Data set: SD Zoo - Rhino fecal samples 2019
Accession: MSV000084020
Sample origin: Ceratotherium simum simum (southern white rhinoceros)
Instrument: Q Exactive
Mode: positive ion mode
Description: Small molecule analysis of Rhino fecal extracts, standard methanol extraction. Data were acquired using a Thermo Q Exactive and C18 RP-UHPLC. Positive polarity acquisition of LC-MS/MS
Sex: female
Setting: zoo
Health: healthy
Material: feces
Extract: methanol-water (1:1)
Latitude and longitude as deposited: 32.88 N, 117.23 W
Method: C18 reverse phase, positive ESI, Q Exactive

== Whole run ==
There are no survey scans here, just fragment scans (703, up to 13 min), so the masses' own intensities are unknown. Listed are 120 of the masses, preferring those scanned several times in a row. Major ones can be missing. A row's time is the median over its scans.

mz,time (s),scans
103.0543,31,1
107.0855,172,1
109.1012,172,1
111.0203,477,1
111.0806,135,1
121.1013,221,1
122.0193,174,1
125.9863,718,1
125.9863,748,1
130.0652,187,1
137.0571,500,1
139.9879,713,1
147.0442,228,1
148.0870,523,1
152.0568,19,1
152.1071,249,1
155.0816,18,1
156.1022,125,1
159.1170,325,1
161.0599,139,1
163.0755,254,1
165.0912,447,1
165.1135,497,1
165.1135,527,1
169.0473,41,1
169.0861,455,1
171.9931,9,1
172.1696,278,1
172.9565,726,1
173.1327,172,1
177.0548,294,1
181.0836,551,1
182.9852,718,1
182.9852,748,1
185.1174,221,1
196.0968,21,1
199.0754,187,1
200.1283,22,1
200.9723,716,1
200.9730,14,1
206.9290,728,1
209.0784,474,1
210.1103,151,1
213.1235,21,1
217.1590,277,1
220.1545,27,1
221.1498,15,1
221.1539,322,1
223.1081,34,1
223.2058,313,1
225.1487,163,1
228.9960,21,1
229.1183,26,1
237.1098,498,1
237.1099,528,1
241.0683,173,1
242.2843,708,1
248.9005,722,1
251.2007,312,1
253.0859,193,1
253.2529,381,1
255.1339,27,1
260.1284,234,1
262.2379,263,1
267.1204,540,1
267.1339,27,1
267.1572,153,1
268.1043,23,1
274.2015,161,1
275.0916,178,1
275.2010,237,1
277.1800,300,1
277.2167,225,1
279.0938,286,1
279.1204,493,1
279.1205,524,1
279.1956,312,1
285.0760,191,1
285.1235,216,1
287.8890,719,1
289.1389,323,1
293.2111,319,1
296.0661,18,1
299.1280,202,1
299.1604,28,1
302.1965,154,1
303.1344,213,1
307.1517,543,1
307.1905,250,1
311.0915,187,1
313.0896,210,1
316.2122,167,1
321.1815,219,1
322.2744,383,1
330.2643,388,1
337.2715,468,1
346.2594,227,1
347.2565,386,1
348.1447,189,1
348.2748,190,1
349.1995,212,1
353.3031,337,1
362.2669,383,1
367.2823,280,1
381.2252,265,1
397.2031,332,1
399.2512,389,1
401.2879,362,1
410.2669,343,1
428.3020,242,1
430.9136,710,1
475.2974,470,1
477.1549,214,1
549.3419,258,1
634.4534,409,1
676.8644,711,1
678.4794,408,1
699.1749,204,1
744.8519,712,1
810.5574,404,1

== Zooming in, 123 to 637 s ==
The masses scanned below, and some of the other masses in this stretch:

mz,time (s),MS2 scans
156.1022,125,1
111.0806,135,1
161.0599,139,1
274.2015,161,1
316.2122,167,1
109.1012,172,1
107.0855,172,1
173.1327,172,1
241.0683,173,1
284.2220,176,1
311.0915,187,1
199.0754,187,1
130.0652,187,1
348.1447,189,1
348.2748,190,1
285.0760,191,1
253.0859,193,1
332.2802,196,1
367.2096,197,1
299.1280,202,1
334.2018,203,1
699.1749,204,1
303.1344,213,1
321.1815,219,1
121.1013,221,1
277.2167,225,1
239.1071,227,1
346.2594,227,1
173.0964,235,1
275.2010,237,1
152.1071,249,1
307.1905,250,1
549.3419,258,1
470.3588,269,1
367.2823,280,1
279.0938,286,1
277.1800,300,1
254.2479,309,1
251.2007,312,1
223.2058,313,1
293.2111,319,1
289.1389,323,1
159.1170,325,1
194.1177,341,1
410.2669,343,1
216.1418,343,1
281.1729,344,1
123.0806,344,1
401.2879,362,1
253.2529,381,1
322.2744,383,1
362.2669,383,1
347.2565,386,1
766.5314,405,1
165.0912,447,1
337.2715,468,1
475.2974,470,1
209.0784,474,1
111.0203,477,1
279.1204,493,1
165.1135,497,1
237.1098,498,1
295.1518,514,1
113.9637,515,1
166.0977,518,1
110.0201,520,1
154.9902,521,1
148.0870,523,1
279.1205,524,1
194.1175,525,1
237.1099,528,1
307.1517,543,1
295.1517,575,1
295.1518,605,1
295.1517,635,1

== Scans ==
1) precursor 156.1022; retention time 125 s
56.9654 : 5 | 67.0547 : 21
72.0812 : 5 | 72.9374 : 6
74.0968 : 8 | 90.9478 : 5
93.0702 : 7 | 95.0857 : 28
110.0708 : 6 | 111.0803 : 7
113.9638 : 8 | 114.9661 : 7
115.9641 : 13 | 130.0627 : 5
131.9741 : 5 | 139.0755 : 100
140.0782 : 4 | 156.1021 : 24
Ion formula C8H14NO2+; adduct and structure open.
Peak assignments:
- m/z 67.0547 C5H7+
- m/z 72.0812 C4H10N+
- m/z 74.0968 C4H12N+
- m/z 93.0702 C7H9+
- m/z 95.0857 C7H11+
- m/z 111.0803 C7H11O+
- m/z 139.0755 C8H11O2+
- m/z 156.1021 C8H14NO2+ precursor

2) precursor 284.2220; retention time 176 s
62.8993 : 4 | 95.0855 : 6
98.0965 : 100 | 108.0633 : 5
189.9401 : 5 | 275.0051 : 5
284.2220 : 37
Tentative composition C16H30NO3+.
Peak assignments:
- m/z 95.0855 C7H11+
- m/z 98.0965 C6H12N+
- m/z 284.2220 C16H30NO3+ precursor

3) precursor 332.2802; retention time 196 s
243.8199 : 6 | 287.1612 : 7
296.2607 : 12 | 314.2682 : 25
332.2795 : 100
Ion formula C18H38NO4+; adduct and structure open.

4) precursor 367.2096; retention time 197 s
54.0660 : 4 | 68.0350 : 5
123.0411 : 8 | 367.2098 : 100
Tentative composition C18H32NaO6+.

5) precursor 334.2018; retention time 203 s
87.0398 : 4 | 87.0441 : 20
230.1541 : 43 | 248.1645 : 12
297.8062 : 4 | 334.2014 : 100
Likely formula C19H27NO4 ([M+H]+, ion C19H28NO4+).
Ranked candidates for C19H27NO4 [M+H]+:
- CCCCCCc1cc2c(cc1OC(C)(C)C(=O)O)C(=NO)CC2: 0.12
- CCCCCCc1cc2c(cc1OCCCC(=O)O)C(=NO)CC2: 0.06
- CCC(Oc1ccc(CC(=NO)C2CCCCC2)cc1C)C(=O)O: 0.03
- not listed: 0.79
Peak assignments:
- m/z 87.0441 C4H7O2+
- m/z 230.1541 C15H20NO+
- m/z 248.1645 C15H22NO2+
- m/z 334.2014 C19H28NO4+ precursor

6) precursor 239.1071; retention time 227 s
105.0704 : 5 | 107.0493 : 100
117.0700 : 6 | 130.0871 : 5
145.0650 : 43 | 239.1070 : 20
Likely formula C16H14O2 ([M+H]+, ion C16H15O2+).
Peak assignments:
- m/z 105.0704 C8H9+
- m/z 107.0493 C7H7O+
- m/z 117.0700 C9H9+
- m/z 145.0650 C10H9O+
- m/z 239.1070 C16H15O2+ precursor

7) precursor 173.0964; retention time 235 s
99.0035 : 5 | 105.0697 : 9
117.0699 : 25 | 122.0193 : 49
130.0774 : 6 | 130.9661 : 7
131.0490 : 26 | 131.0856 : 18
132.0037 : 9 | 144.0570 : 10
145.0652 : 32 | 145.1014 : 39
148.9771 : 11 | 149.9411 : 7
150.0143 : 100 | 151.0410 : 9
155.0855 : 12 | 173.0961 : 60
Ion formula C12H13O+; adduct and structure open.

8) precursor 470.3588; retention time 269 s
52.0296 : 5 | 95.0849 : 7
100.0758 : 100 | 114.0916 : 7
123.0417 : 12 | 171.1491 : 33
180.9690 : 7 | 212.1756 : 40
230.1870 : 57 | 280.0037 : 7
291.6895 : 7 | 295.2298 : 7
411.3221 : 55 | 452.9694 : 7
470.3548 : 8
Likely formula C25H47N3O5 ([M+H]+, ion C25H48N3O5+). Class: Fatty Acyls.
Ranked candidates for C25H47N3O5 [M+H]+:
- CC(=O)NCCCCN(CCCNC(C)=O)C(=O)CCCCCCCCCCCCC(=O)O (in silico): 0.13
- not listed: 0.87
Peak assignments:
- m/z 95.0849 C7H11+
- m/z 100.0758 C5H10NO+
- m/z 114.0916 C6H12NO+
- m/z 171.1491 C9H19N2O+
- m/z 212.1756 C11H22N3O+
- m/z 230.1870 C11H24N3O2+
- m/z 411.3221 C23H43N2O4+
- m/z 470.3548 C25H48N3O5+ precursor

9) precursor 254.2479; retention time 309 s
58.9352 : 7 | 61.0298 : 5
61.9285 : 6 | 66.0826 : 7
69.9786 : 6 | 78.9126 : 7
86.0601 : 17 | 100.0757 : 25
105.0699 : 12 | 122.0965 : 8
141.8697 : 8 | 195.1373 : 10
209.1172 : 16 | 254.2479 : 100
Tentative composition C16H32NO+.

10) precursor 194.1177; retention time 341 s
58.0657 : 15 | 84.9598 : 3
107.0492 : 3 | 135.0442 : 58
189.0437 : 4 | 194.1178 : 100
[M]+ of C11H16NO2; best candidate, uncertain: (4-carboxyphenyl)methyl-trimethylazanium, C[N+](C)(C)Cc1ccc(C(=O)O)cc1.
Ranked candidates for C11H16NO2 [M]+:
- (4-carboxyphenyl)methyl-trimethylazanium, C[N+](C)(C)Cc1ccc(C(=O)O)cc1: 0.56
- (3-carboxyphenyl)methyl-trimethylazanium, C[N+](C)(C)Cc1cccc(C(=O)O)c1: 0.06
- not listed: 0.38
Peak assignments:
- m/z 58.0657 C3H8N+
- m/z 107.0492 C7H7O+
- m/z 135.0442 C8H7O2+
- m/z 194.1178 C11H16NO2+ precursor

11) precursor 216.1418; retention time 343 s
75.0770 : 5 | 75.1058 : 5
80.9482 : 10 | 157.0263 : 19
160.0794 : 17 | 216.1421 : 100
Tentative composition C11H22NOS+.

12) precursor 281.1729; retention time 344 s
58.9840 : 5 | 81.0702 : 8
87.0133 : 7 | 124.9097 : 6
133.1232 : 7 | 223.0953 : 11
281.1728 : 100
Likely formula C14H26O4 ([M+Na]+, ion C14H26NaO4+).
Ranked candidates for C14H26O4 [M+Na]+:
- Tetradecanedioic acid, O=C(O)CCCCCCCCCCCCC(=O)O: 0.29
- not listed: 0.71
Peak assignments:
- m/z 81.0702 C6H9+
- m/z 133.1232 C7H17O2+
- m/z 223.0953 C10H16NaO4+
- m/z 281.1728 C14H26NaO4+ precursor

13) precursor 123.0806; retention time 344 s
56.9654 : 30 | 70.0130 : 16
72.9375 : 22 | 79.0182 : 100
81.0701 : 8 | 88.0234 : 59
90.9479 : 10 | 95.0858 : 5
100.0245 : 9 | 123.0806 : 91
Likely formula C8H10O ([M+H]+, ion C8H11O+).

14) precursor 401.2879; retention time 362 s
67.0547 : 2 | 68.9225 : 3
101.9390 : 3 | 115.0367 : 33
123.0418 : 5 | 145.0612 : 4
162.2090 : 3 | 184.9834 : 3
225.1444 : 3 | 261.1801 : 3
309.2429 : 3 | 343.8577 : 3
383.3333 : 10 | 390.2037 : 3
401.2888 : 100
Likely formula C20H42O6 ([M+Na]+, ion C20H42NaO6+). This scan alone may not settle the call.
Peak assignments:
- m/z 67.0547 C5H7+
- m/z 115.0367 C3H8NaO3+
- m/z 309.2429 C19H33O3+
- m/z 401.2888 C20H42NaO6+ precursor

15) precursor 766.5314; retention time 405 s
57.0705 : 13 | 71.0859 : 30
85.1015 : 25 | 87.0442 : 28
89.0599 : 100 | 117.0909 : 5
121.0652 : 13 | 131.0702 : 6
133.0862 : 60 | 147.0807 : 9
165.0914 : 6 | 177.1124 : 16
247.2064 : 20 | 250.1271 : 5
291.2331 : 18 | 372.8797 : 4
[M+NH4]+ of C39H72O13; a weak lead is CCCCCCCCCc1ccc(OCCOCCOCCOCCOCCOCCOCCOCCOCCOCCOCCOCCO)cc1 or something close to it. Class: Phenol ethers.
Ranked candidates for C39H72O13 [M+NH4]+:
- CCCCCCCCCc1ccc(OCCOCCOCCOCCOCCOCCOCCOCCOCCOCCOCCOCCO)cc1: 0.34
- CCCCCCC(C)(C)c1ccc(OCCOCCOCCOCCOCCOCCOCCOCCOCCOCCOCCOCCO)cc1: 0.10
- CCC(C)CCC(CC)c1ccc(OCCOCCOCCOCCOCCOCCOCCOCCOCCOCCOCCOCCO)cc1: 0.06
- CCCCC(CCCC)c1ccc(OCCOCCOCCOCCOCCOCCOCCOCCOCCOCCOCCOCCO)cc1: 0.03
- not listed: 0.47
Peak assignments:
- m/z 57.0705 C4H9+
- m/z 71.0859 C5H11+
- m/z 85.1015 C6H13+
- m/z 87.0442 C4H7O2+
- m/z 89.0599 C4H9O2+
- m/z 117.0909 C6H13O2+
- m/z 121.0652 C8H9O+
- m/z 131.0702 C6H11O3+
- m/z 133.0862 C6H13O3+
- m/z 147.0807 C10H11O+
- m/z 165.0914 C10H13O2+
- m/z 177.1124 C8H17O4+
- m/z 247.2064 C17H27O+
- m/z 291.2331 C19H31O2+

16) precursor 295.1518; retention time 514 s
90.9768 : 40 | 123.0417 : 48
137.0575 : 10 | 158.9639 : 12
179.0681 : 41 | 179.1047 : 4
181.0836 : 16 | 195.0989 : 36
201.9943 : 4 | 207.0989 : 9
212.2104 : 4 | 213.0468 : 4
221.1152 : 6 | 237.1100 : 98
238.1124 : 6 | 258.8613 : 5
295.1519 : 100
Tentative composition C14H24NaO5+.
Peak assignments:
- m/z 123.0417 C5H8NaO2+
- m/z 137.0575 C6H10NaO2+
- m/z 179.0681 C8H12NaO3+
- m/z 179.1047 C9H16NaO2+
- m/z 181.0836 C8H14NaO3+
- m/z 195.0989 C9H16NaO3+
- m/z 207.0989 C10H16NaO3+
- m/z 221.1152 C11H18NaO3+
- m/z 237.1100 C11H18NaO4+
- m/z 295.1519 C14H24NaO5+ precursor

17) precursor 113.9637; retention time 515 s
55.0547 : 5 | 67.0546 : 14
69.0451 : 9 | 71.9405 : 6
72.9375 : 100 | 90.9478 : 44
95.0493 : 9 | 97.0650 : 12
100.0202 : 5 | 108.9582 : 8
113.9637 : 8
Reads as iron adduct ion (FeC2H4NO+).

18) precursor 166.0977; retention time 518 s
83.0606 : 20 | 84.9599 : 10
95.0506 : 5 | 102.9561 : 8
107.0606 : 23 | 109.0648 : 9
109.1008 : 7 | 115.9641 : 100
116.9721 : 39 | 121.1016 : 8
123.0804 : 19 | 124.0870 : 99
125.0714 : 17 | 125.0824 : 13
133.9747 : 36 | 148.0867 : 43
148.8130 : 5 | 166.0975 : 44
Likely formula C8H11N3O ([M+H]+, ion C8H12N3O+).

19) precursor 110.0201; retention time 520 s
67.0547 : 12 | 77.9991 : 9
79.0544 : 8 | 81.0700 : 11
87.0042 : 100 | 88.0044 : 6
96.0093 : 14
Unknown.

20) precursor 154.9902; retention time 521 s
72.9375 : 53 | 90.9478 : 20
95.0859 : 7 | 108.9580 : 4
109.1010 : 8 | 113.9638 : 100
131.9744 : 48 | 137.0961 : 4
Likely inorganic or metal-containing ion.

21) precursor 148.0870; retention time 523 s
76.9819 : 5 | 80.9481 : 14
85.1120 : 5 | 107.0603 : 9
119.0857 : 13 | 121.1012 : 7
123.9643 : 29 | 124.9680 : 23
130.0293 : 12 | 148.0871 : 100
Ion formula C8H10N3+; adduct and structure open. This scan alone may not settle the call.

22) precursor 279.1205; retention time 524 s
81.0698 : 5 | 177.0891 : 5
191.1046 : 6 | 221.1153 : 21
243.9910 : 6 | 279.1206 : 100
Tentative composition C13H20NaO5+. This scan alone may not settle the call.
Peak assignments:
- m/z 81.0698 C6H9+
- m/z 177.0891 C9H14NaO2+
- m/z 191.1046 C10H16NaO2+
- m/z 221.1153 C11H18NaO3+
- m/z 279.1206 C13H20NaO5+ precursor

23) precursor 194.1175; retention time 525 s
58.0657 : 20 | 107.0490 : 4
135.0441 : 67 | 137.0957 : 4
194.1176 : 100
[M]+ of C11H16NO2; best candidate, uncertain: (4-carboxyphenyl)methyl-trimethylazanium, C[N+](C)(C)Cc1ccc(C(=O)O)cc1.
Ranked candidates for C11H16NO2 [M]+:
- (4-carboxyphenyl)methyl-trimethylazanium, C[N+](C)(C)Cc1ccc(C(=O)O)cc1: 0.58
- (3-carboxyphenyl)methyl-trimethylazanium, C[N+](C)(C)Cc1cccc(C(=O)O)c1: 0.06
- not listed: 0.36
Peak assignments:
- m/z 58.0657 C3H8N+
- m/z 107.0490 C7H7O+
- m/z 135.0441 C8H7O2+
- m/z 137.0957 C9H13O+
- m/z 194.1176 C11H16NO2+ precursor

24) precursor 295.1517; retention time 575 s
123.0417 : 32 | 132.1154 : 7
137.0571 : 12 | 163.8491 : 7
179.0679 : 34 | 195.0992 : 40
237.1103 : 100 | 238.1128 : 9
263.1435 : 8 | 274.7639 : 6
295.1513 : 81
Likely formula C14H24O5 ([M+Na]+, ion C14H24NaO5+).
Ranked candidates for C14H24O5 [M+Na]+:
- CC(CC1COC(C)(C)O1)C1OC(C)(C)OC1C=O: 0.10
- CC=CC1OC(C)(C)OC1C(O)C1COC(C)(C)O1: 0.05
- not listed: 0.85
Peak assignments:
- m/z 123.0417 C5H8NaO2+
- m/z 137.0571 C6H10NaO2+
- m/z 179.0679 C8H12NaO3+
- m/z 195.0992 C9H16NaO3+
- m/z 237.1103 C11H18NaO4+
- m/z 295.1513 C14H24NaO5+ precursor

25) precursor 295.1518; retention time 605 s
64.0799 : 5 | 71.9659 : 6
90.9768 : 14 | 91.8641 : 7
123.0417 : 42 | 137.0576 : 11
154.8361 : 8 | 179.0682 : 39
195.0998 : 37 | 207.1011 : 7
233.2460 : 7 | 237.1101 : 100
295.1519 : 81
Likely formula C14H24O5 ([M+Na]+, ion C14H24NaO5+).
Ranked candidates for C14H24O5 [M+Na]+:
- CC(CC1COC(C)(C)O1)C1OC(C)(C)OC1C=O: 0.10
- CC=CC1OC(C)(C)OC1C(O)C1COC(C)(C)O1: 0.05
- not listed: 0.85
Peak assignments:
- m/z 123.0417 C5H8NaO2+
- m/z 137.0576 C6H10NaO2+
- m/z 179.0682 C8H12NaO3+
- m/z 195.0998 C9H16NaO3+
- m/z 207.1011 C12H15O3+
- m/z 237.1101 C11H18NaO4+
- m/z 295.1519 C14H24NaO5+ precursor

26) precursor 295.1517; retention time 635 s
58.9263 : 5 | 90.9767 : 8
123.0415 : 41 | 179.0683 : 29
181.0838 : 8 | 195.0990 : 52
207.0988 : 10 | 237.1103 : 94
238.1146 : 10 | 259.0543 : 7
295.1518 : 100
Likely formula C14H24O5 ([M+Na]+, ion C14H24NaO5+).
Ranked candidates for C14H24O5 [M+Na]+:
- CC(CC1COC(C)(C)O1)C1OC(C)(C)OC1C=O: 0.10
- CC=CC1OC(C)(C)OC1C(O)C1COC(C)(C)O1: 0.05
- not listed: 0.85
Peak assignments:
- m/z 123.0415 C5H8NaO2+
- m/z 179.0683 C8H12NaO3+
- m/z 181.0838 C8H14NaO3+
- m/z 195.0990 C9H16NaO3+
- m/z 207.0988 C10H16NaO3+
- m/z 237.1103 C11H18NaO4+
- m/z 295.1518 C14H24NaO5+ precursor

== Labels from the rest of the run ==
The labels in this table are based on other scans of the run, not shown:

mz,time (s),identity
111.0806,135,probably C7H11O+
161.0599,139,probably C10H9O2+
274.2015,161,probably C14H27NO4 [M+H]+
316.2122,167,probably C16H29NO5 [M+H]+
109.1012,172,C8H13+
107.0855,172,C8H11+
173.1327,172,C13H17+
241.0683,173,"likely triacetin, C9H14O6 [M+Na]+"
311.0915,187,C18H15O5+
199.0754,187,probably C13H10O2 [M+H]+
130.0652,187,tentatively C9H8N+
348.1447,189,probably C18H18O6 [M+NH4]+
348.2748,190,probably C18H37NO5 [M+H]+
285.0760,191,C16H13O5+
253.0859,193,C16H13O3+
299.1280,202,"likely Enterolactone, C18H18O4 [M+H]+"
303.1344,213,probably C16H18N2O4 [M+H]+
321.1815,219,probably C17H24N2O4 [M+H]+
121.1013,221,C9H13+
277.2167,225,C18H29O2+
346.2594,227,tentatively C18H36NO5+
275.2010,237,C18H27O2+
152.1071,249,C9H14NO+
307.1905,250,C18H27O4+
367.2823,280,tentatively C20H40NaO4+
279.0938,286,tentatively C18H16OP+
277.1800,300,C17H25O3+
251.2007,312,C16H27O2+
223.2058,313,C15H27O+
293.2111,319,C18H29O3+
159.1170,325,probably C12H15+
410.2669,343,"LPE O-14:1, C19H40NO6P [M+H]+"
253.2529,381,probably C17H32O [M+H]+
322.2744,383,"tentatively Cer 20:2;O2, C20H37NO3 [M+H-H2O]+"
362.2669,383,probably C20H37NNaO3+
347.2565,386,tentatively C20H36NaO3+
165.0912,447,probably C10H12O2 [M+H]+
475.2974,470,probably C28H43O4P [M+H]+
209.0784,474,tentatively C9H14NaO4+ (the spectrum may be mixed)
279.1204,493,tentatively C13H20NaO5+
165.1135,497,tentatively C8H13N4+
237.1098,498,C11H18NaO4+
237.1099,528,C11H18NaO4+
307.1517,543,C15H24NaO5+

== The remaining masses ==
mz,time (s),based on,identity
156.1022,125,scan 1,C8H14NO2+
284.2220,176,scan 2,tentatively C16H30NO3+
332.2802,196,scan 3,probably C18H38NO4+
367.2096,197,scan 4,tentatively C18H32NaO6+
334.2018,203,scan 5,probably C19H27NO4 [M+H]+
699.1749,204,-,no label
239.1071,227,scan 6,probably C16H14O2 [M+H]+
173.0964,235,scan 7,probably C12H13O+
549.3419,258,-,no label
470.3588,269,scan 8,probably C25H47N3O5 [M+H]+
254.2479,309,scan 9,tentatively C16H32NO+
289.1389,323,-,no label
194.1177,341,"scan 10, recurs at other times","tentatively (4-carboxyphenyl)methyl-trimethylazanium, C11H16NO2 [M]+, usually a lab contaminant (perhaps background, or a peak's tail)"
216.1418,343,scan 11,tentatively C11H22NOS+
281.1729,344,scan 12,probably C14H26O4 [M+Na]+
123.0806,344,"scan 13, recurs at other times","probably C8H10O [M+H]+ (perhaps background, or a peak's tail)"
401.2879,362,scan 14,probably C20H42O6 [M+Na]+
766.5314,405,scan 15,"tentatively CCCCCCCCCc1ccc(OCCOCCOCCOCCOCCOCCOCCOCCOCCOCCOCCOCCO)cc1 or an isomer, C39H72O13 [M+NH4]+, usually a lab contaminant"
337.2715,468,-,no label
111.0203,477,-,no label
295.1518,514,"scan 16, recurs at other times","tentatively C14H24NaO5+ (perhaps background, or a peak's tail)"
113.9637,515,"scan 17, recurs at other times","probably an iron adduct ion (perhaps background, or a peak's tail)"
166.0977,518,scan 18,probably C8H11N3O [M+H]+
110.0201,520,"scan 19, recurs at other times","no label (perhaps background, or a peak's tail)"
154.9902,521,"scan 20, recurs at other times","probably an inorganic or metal-containing ion (perhaps background, or a peak's tail)"
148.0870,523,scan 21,probably C8H10N3+
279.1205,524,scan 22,tentatively C13H20NaO5+
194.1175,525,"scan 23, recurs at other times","tentatively (4-carboxyphenyl)methyl-trimethylazanium, C11H16NO2 [M]+, usually a lab contaminant (perhaps background, or a peak's tail)"
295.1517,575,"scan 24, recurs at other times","probably C14H24O5 [M+Na]+ (perhaps background, or a peak's tail)"
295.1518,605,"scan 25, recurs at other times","probably C14H24O5 [M+Na]+ (perhaps background, or a peak's tail)"
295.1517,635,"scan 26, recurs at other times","probably C14H24O5 [M+Na]+ (perhaps background, or a peak's tail)"